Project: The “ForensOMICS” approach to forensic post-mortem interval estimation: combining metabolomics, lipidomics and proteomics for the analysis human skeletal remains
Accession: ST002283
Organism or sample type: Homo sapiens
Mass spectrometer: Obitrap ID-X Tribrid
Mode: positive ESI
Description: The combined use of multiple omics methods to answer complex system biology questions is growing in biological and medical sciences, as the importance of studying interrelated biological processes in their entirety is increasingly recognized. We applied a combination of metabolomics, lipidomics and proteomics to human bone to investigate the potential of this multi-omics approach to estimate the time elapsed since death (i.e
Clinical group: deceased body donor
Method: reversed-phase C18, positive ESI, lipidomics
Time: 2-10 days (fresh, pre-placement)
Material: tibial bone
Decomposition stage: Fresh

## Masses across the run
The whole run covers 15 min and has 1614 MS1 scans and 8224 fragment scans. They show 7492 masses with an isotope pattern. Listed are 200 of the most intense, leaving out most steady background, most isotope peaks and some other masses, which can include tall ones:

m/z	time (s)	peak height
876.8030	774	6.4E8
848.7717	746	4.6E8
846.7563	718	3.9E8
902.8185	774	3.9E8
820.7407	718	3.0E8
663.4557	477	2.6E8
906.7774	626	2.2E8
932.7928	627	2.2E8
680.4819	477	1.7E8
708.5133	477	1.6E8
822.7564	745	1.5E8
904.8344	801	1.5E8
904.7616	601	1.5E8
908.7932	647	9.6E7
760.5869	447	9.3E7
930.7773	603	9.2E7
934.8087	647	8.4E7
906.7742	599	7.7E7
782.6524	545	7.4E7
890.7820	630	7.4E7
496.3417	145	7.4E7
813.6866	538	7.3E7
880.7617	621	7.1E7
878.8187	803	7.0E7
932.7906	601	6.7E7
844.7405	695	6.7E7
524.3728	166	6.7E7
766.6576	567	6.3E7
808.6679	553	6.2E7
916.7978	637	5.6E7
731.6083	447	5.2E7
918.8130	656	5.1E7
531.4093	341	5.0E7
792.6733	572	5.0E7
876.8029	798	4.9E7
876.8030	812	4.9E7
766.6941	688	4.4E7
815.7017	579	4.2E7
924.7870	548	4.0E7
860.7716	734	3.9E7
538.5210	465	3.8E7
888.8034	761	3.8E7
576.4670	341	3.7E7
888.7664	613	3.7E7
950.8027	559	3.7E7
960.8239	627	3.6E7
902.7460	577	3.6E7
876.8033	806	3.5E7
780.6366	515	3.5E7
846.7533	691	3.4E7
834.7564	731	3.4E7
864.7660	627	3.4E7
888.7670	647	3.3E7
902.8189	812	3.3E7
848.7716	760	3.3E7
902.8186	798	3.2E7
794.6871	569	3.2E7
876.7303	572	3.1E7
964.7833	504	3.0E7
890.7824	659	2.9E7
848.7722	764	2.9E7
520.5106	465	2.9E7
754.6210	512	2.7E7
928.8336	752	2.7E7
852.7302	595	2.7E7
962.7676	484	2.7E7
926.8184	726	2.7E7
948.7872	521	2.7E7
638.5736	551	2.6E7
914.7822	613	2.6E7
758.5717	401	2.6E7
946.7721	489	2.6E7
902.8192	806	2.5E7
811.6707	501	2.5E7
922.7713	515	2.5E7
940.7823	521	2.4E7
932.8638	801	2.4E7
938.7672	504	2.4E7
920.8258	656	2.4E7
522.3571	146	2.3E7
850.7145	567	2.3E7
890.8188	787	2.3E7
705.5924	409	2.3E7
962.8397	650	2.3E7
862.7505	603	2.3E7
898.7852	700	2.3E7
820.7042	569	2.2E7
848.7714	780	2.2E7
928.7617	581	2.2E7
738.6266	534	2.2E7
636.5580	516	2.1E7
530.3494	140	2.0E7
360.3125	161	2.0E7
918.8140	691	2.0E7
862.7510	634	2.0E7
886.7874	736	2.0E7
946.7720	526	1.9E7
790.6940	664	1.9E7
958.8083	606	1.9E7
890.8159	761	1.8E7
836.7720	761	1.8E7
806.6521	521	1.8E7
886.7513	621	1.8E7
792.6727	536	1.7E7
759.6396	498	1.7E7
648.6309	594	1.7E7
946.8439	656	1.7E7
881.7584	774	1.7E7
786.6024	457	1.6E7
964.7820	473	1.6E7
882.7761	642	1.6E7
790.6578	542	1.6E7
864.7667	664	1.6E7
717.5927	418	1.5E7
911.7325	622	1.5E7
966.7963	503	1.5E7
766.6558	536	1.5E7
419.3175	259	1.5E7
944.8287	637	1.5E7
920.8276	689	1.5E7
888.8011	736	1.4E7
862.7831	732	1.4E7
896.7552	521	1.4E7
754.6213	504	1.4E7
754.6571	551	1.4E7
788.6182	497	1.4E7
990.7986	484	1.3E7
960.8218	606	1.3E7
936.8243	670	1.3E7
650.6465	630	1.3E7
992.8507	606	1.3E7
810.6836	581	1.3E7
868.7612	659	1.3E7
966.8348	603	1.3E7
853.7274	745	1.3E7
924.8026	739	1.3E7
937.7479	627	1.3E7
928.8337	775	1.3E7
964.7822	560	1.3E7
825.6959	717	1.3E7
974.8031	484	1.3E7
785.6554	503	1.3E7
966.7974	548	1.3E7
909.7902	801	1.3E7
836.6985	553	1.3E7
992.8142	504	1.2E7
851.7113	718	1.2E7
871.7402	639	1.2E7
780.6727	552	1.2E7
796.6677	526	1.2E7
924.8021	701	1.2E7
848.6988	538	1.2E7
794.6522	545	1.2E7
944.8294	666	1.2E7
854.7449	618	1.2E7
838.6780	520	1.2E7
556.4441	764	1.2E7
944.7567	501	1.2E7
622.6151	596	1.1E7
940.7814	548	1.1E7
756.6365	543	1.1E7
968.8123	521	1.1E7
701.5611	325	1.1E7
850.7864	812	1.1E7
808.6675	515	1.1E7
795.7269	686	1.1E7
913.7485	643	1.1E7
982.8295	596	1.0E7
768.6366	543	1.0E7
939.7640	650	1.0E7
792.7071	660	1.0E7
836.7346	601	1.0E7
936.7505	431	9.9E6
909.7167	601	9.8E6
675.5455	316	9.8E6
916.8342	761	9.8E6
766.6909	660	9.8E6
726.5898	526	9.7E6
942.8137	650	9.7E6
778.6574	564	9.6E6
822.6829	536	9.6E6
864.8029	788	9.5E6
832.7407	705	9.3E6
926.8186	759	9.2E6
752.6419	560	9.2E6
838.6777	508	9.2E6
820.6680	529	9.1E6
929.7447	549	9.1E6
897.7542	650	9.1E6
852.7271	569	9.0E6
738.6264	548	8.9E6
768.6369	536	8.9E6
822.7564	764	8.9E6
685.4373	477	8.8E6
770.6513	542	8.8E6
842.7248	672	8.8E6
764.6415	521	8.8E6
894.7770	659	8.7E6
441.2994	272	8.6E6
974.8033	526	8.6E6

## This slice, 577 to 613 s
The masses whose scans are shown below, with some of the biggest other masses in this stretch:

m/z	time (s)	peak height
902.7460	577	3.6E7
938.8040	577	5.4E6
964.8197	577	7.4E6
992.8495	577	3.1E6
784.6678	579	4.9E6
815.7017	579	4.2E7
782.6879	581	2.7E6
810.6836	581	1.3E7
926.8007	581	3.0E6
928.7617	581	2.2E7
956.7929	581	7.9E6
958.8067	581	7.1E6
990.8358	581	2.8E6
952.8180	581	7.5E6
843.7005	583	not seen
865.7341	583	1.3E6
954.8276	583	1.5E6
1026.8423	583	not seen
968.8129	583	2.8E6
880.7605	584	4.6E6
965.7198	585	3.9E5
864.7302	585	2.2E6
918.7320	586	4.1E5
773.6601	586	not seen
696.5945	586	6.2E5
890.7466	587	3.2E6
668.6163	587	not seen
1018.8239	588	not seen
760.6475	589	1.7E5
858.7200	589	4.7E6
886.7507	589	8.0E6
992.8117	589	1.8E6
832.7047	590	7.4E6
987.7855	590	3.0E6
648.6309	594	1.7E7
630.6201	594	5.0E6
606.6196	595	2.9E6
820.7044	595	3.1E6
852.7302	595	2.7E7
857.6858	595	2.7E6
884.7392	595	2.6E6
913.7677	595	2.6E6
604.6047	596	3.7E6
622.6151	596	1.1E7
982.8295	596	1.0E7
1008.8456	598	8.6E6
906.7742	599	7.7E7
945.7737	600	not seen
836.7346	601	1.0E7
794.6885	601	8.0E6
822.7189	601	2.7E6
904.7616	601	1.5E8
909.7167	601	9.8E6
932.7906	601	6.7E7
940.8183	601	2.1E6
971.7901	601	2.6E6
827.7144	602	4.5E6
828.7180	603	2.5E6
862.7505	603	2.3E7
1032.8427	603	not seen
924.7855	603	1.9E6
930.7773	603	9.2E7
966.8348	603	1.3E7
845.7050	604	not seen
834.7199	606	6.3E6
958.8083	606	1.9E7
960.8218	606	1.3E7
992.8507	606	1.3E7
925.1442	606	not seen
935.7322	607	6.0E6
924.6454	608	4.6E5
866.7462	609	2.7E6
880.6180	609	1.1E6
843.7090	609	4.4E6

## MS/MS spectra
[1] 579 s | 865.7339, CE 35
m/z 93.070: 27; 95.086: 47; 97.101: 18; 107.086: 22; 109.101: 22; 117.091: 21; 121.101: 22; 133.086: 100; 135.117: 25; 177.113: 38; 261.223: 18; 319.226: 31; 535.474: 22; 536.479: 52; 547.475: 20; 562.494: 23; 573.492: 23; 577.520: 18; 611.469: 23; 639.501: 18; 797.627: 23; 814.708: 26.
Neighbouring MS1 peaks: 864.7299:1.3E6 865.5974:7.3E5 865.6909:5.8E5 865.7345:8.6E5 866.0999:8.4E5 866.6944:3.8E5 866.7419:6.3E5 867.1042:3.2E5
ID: Ion formula C56H97O6+; adduct and structure open. This scan alone may not settle the call. (p = 0.92) The spectrum may be mixed.
Annotated peaks: 93.070 = C7H9+ | 95.086 = C7H11+ | 97.101 = C7H13+ | 107.086 = C8H11+ | 109.101 = C8H13+ | 117.091 = C6H13O2+ | 121.101 = C9H13+ | 135.117 = C10H15+ | 261.223 = C18H29O+ | 319.226 = C20H31O3+ | 535.474 = C34H63O4+ | 562.494 = C36H66O4+• | 577.520 = C37H69O4+ | 611.469 = C39H63O5+ | 639.501 = C41H67O5+ | 814.708 = C52H94O6+•

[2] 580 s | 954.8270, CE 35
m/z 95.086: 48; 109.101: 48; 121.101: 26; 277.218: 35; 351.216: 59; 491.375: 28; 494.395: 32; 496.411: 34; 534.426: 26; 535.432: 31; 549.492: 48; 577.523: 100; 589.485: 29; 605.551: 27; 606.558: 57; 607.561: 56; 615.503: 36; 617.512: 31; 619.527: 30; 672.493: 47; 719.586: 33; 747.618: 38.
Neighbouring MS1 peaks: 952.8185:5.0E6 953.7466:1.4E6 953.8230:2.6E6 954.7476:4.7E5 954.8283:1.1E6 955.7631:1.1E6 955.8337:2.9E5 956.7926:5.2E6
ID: By mass alone: 121.101 C9H13+, 109.101 C8H13+, 95.086 C7H11+.

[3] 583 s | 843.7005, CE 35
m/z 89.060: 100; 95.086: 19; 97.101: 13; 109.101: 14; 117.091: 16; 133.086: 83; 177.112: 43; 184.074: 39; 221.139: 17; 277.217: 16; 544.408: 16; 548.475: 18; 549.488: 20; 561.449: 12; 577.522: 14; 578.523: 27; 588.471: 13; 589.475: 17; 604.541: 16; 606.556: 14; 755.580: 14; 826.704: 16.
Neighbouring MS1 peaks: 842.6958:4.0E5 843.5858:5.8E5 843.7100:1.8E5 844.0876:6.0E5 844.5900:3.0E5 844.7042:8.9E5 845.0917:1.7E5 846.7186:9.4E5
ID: By mass alone: 117.091 C6H13O2+, 109.101 C8H13+, 97.101 C7H13+, 95.086 C7H11+, 89.060 C4H9O2+.

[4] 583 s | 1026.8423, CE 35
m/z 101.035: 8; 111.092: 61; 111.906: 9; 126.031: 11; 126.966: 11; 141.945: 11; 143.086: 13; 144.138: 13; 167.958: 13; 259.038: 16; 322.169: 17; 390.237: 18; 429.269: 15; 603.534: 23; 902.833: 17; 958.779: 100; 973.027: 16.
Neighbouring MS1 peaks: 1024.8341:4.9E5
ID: Ion formula probably C67H110NO6+. The selected precursor is its M+2 isotope peak.

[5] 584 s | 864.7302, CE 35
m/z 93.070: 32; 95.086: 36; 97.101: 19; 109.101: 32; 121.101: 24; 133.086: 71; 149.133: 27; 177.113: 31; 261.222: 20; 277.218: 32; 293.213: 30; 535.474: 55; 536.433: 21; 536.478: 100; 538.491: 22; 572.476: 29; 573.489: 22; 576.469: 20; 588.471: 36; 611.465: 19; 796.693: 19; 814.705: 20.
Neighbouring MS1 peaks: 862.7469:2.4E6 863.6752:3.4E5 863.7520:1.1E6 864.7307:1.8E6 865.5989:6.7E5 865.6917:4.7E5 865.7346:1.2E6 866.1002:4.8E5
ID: By mass alone: 149.133 C11H17+, 121.101 C9H13+, 109.101 C8H13+, 97.101 C7H13+, 95.086 C7H11+, 93.070 C7H9+.

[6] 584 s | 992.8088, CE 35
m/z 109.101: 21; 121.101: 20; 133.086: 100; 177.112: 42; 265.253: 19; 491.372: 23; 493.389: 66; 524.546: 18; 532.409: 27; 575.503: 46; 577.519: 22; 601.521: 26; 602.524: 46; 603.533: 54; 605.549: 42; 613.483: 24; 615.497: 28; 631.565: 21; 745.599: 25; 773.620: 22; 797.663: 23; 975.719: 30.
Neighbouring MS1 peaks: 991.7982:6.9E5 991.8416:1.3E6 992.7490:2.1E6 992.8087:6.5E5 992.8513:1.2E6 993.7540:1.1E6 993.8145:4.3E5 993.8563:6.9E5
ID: By mass alone: 121.101 C9H13+, 109.101 C8H13+. The spectrum may be mixed.

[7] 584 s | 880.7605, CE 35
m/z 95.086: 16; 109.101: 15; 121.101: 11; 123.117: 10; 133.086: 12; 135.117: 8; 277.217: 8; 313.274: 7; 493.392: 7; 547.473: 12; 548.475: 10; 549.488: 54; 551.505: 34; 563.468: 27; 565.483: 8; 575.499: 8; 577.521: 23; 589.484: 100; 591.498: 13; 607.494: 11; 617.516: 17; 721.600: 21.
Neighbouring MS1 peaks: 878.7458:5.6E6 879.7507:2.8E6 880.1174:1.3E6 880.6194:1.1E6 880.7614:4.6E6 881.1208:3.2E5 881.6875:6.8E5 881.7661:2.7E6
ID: Ion formula probably C53H102NO8+. The call may need more than this one scan. (p = 0.68).
Annotated peaks: 95.086 = C7H11+ | 109.101 = C8H13+ | 121.101 = C9H13+ | 123.117 = C9H15+ | 135.117 = C10H15+ | 277.217 = C18H29O2+ | 313.274 = C19H37O3+ | 547.473 = C35H63O4+ | 549.488 = C35H65O4+ | 551.505 = C35H67O4+ | 563.468 = C35H63O5+ | 565.483 = C35H65O5+ | 577.521 = C37H69O4+ | 591.498 = C37H67O5+ | 607.494 = C37H67O6+ | 721.600 = C44H81O7+

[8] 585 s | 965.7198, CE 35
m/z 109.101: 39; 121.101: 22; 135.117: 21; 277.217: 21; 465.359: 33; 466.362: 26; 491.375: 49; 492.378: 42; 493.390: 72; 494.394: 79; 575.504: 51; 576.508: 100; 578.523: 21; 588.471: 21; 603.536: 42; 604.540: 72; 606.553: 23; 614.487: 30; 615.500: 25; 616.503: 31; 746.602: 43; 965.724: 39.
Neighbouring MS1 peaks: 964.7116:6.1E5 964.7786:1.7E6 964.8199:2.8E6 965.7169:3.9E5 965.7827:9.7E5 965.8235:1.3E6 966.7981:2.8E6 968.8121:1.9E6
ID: By mass alone: 135.117 C10H15+, 121.101 C9H13+, 109.101 C8H13+. The spectrum may be mixed.

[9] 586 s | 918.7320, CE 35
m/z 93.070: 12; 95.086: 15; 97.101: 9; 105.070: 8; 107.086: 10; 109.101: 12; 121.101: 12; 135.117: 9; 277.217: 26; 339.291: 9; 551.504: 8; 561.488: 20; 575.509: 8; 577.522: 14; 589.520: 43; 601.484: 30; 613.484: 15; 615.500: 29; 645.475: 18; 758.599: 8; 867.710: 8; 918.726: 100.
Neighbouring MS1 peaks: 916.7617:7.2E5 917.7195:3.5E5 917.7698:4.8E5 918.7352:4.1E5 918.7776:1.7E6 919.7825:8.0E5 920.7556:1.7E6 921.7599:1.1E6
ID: By mass alone: 135.117 C10H15+, 121.101 C9H13+, 109.101 C8H13+, 107.086 C8H11+, 105.070 C8H9+, 97.101 C7H13+, 95.086 C7H11+, 93.070 C7H9+. The spectrum may be mixed.

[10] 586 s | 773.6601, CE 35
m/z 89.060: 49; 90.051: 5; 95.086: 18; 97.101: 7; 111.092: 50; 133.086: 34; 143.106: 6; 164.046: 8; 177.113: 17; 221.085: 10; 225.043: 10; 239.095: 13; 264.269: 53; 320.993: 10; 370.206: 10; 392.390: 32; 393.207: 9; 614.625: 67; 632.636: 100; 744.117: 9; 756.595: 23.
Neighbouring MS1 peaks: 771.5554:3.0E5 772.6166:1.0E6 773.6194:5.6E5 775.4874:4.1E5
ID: By mass alone: 111.092 C6H11N2+, 97.101 C7H13+, 95.086 C7H11+, 89.060 C4H9O2+.

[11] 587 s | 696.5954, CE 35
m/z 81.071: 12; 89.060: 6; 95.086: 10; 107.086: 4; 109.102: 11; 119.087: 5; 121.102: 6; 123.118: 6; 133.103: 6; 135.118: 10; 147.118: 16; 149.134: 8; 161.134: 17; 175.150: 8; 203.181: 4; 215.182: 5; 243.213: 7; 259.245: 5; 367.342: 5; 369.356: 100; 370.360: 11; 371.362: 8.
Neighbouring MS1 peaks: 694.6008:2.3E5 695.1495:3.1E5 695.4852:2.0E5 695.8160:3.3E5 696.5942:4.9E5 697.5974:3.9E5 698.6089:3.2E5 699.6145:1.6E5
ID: Ion formula probably C45H78NO4+. This scan alone may not settle the call. Much of the strong signal is not assigned to this ion.

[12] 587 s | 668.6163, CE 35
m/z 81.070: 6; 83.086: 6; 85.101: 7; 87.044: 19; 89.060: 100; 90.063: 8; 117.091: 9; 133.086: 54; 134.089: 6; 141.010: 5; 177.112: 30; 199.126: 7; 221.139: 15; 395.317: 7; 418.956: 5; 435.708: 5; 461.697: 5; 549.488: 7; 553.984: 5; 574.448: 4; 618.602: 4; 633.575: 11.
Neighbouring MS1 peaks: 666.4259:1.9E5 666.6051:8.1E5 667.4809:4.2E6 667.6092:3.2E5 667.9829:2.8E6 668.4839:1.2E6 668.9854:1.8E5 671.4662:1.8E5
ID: By mass alone: 117.091 C6H13O2+, 89.060 C4H9O2+, 87.044 C4H7O2+, 85.101 C6H13+, 83.086 C6H11+, 81.070 C6H9+.

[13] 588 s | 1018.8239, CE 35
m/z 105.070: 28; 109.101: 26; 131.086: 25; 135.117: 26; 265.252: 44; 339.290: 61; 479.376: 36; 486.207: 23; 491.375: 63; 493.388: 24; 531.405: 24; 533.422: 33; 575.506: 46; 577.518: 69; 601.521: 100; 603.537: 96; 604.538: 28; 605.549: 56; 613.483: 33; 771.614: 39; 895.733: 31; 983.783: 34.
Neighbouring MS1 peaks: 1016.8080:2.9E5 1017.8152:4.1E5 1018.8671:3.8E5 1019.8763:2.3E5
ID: Losses from the precursor: H2O + NH3 to 983.783. By mass alone: 135.117 C10H15+, 131.086 C10H11+, 109.101 C8H13+, 105.070 C8H9+.

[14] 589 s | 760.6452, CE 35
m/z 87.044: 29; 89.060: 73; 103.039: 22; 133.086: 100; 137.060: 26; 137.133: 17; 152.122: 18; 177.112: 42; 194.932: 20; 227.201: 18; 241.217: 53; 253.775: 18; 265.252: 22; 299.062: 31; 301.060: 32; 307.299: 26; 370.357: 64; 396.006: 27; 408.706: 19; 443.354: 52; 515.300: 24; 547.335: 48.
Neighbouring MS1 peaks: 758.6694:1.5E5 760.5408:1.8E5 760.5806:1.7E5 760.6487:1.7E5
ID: Ion formula probably C45H87NNaO6+. This ion alone may not settle the call. (p = 0.71) The spectrum may be mixed.
Annotated peaks: 87.044 = C4H7O2+ | 103.039 = C4H7O3+ | 137.060 = C8H9O2+ | 137.133 = C10H17+ | 227.201 = C14H27O2+ | 241.217 = C15H29O2+ | 265.252 = C18H33O+ | 307.299 = C21H39O+

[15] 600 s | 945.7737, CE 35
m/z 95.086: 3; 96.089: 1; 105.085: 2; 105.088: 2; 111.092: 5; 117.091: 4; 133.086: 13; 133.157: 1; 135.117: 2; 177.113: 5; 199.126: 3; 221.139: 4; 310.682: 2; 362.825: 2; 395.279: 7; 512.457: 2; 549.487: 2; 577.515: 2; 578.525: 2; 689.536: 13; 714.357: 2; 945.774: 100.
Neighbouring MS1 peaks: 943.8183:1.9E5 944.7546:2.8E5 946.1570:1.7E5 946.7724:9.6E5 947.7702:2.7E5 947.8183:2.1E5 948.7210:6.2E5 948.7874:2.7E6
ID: By mass alone: 135.117 C10H15+, 117.091 C6H13O2+, 111.092 C6H11N2+, 95.086 C7H11+.

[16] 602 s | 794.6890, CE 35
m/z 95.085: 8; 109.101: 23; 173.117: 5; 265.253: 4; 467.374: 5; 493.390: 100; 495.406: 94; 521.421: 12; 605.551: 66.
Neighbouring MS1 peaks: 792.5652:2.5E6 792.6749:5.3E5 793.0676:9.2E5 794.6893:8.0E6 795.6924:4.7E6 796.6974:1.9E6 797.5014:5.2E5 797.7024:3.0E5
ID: Ion formula probably C48H92NO7+.
Annotated peaks: 95.085 = C7H11+ | 109.101 = C8H13+ | 173.117 = C9H17O3+ | 265.253 = C18H33O+ | 467.374 = C28H51O5+ | 493.390 = C30H53O5+ | 495.406 = C30H55O5+ | 521.421 = C32H57O5+ | 605.551 = C39H73O4+

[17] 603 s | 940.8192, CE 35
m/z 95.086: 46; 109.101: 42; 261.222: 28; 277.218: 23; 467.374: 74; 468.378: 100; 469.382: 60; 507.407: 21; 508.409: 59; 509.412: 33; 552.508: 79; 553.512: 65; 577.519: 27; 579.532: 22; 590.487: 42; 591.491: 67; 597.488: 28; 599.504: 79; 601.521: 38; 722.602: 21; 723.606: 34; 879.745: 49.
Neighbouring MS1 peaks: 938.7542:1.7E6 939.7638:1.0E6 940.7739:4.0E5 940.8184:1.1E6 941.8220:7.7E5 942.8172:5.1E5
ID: By mass alone: 109.101 C8H13+, 95.086 C7H11+.

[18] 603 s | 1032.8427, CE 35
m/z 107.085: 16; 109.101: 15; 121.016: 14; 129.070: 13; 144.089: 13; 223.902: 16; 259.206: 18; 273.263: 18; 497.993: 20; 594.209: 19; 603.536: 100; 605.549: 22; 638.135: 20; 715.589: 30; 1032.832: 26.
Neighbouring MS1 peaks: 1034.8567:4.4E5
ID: By mass alone: 129.070 C10H9+, 109.101 C8H13+, 107.085 C8H11+.

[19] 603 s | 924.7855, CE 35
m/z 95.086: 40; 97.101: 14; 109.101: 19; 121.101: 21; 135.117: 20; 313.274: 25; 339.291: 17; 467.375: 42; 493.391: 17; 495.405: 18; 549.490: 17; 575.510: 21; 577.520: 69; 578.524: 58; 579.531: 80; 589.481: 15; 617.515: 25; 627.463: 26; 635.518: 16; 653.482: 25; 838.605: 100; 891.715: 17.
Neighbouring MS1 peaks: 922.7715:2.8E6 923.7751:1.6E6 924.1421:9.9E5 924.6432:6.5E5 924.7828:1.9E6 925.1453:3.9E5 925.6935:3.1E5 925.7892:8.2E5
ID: By mass alone: 135.117 C10H15+, 121.101 C9H13+, 109.101 C8H13+, 97.101 C7H13+, 95.086 C7H11+. The spectrum may be mixed.

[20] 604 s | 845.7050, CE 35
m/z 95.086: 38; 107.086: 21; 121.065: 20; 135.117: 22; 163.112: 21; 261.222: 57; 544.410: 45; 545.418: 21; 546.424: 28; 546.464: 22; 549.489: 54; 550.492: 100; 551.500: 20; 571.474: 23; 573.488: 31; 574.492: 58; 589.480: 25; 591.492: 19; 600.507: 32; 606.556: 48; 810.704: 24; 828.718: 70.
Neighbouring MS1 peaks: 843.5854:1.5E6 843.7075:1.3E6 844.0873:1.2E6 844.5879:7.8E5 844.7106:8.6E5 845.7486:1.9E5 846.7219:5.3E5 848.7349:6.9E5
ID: By mass alone: 163.112 C11H15O+, 135.117 C10H15+, 121.065 C8H9O+, 107.086 C8H11+, 95.086 C7H11+.

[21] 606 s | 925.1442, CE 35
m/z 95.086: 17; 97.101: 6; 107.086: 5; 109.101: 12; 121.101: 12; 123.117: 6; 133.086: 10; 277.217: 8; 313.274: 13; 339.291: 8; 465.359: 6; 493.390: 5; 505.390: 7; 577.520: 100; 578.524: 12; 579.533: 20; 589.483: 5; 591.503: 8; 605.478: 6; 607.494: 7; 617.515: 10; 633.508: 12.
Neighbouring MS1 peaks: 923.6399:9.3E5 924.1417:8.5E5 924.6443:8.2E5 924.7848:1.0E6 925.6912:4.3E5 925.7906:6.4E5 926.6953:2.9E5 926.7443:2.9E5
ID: By mass alone: 123.117 C9H15+, 121.101 C9H13+, 109.101 C8H13+, 97.101 C7H13+, 95.086 C7H11+.

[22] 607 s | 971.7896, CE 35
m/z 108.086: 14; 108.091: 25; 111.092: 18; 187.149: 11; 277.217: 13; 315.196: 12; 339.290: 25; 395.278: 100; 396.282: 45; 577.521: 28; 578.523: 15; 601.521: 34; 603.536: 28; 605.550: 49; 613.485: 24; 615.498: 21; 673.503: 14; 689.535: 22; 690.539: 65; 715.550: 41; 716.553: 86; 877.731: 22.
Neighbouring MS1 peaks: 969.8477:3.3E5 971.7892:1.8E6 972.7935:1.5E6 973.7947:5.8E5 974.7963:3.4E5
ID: By mass alone: 111.092 C6H11N2+.

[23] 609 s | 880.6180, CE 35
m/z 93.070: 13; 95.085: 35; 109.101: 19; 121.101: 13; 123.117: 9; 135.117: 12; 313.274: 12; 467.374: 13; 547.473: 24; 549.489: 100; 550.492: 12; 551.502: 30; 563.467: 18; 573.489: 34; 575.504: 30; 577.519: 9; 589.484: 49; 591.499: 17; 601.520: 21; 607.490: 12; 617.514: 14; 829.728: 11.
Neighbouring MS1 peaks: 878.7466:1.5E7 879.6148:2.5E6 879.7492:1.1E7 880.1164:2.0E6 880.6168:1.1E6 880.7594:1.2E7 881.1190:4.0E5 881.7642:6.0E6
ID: By mass alone: 135.117 C10H15+, 123.117 C9H15+, 121.101 C9H13+, 109.101 C8H13+, 95.085 C7H11+, 93.070 C7H9+. The spectrum may be mixed.

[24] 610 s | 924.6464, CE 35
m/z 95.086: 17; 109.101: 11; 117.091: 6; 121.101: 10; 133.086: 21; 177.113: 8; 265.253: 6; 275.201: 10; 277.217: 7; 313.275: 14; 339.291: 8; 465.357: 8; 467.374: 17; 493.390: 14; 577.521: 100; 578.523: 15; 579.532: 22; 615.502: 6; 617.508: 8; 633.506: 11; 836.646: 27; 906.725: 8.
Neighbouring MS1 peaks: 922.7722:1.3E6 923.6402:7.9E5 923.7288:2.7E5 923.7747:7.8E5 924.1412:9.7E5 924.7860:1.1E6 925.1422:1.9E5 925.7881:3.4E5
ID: By mass alone: 121.101 C9H13+, 117.091 C6H13O2+, 109.101 C8H13+, 95.086 C7H11+.

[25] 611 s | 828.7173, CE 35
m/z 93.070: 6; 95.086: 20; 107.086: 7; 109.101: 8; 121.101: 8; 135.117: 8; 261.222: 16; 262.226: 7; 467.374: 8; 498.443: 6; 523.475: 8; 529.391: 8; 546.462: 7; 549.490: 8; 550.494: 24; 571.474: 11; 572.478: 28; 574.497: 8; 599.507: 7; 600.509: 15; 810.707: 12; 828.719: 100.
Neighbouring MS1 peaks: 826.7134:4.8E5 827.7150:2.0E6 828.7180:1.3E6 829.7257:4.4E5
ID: Ion formula probably C53H95O6+. The selected precursor is its M+1 isotope peak. (p = 0.78)

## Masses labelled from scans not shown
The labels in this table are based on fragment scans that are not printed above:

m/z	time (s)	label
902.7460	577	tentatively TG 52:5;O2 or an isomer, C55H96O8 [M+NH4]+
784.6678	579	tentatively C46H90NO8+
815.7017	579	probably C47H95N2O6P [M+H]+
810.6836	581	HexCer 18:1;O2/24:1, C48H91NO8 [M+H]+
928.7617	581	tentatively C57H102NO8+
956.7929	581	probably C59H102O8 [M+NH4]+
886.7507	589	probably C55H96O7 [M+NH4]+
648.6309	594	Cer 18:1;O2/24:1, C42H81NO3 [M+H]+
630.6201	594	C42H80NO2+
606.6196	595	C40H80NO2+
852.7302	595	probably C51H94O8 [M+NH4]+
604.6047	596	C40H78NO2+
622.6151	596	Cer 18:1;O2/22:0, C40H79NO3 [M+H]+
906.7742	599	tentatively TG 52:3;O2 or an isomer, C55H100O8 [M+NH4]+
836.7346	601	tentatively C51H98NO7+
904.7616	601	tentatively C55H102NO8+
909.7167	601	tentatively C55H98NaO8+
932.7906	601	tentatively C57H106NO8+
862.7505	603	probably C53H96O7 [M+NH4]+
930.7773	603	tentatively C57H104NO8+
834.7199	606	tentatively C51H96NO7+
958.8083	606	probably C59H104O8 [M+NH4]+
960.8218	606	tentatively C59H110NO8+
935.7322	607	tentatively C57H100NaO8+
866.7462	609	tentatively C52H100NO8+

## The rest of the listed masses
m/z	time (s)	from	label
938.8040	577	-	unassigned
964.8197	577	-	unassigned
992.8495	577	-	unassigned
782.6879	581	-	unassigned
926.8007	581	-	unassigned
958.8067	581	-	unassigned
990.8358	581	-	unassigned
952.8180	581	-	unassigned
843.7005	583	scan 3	unassigned
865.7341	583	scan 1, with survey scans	probably an isotope peak of 864.7302, and not the ion that its scan alone suggests
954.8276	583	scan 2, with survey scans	probably an isotope peak of 952.8180
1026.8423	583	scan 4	perhaps an isotope peak of C67H110NO6+ (not in the survey scan, so doubtful)
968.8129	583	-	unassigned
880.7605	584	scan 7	tentatively C53H102NO8+
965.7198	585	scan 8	unassigned
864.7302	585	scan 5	unassigned
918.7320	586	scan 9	unassigned
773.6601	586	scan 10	unassigned
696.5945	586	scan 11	tentatively C45H78NO4+ (the spectrum may be mixed)
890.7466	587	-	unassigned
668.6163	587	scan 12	unassigned
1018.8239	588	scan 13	unassigned
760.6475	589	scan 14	tentatively C45H87NNaO6+ (the spectrum may be mixed)
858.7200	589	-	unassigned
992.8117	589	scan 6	unassigned
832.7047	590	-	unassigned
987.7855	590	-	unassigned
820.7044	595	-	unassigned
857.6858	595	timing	probably [M+Na]+ of the molecule that gives 852.7302 (C51H94O8)
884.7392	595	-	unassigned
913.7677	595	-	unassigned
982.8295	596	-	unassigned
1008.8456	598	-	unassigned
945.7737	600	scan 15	unassigned
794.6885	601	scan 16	tentatively C48H92NO7+
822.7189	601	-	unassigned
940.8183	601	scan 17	unassigned
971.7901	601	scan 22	unassigned
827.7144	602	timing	probably [M+H-H2O]+ of the molecule that gives 862.7505 (C53H96O7)
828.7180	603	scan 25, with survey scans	probably an isotope peak of 827.7144
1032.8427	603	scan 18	unassigned
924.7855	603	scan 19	unassigned
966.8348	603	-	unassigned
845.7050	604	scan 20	unassigned
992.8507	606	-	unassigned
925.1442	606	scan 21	unassigned
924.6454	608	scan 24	unassigned
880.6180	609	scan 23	unassigned
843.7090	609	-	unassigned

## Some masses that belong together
- At 595 s, 2 masses probably come from one molecule, C51H94O8: 852.7302 [M+NH4]+ and 857.6858 [M+Na]+.
- At 603 s, 2 masses probably come from one molecule, C53H96O7: 862.7505 [M+NH4]+ and 827.7144 [M+H-H2O]+.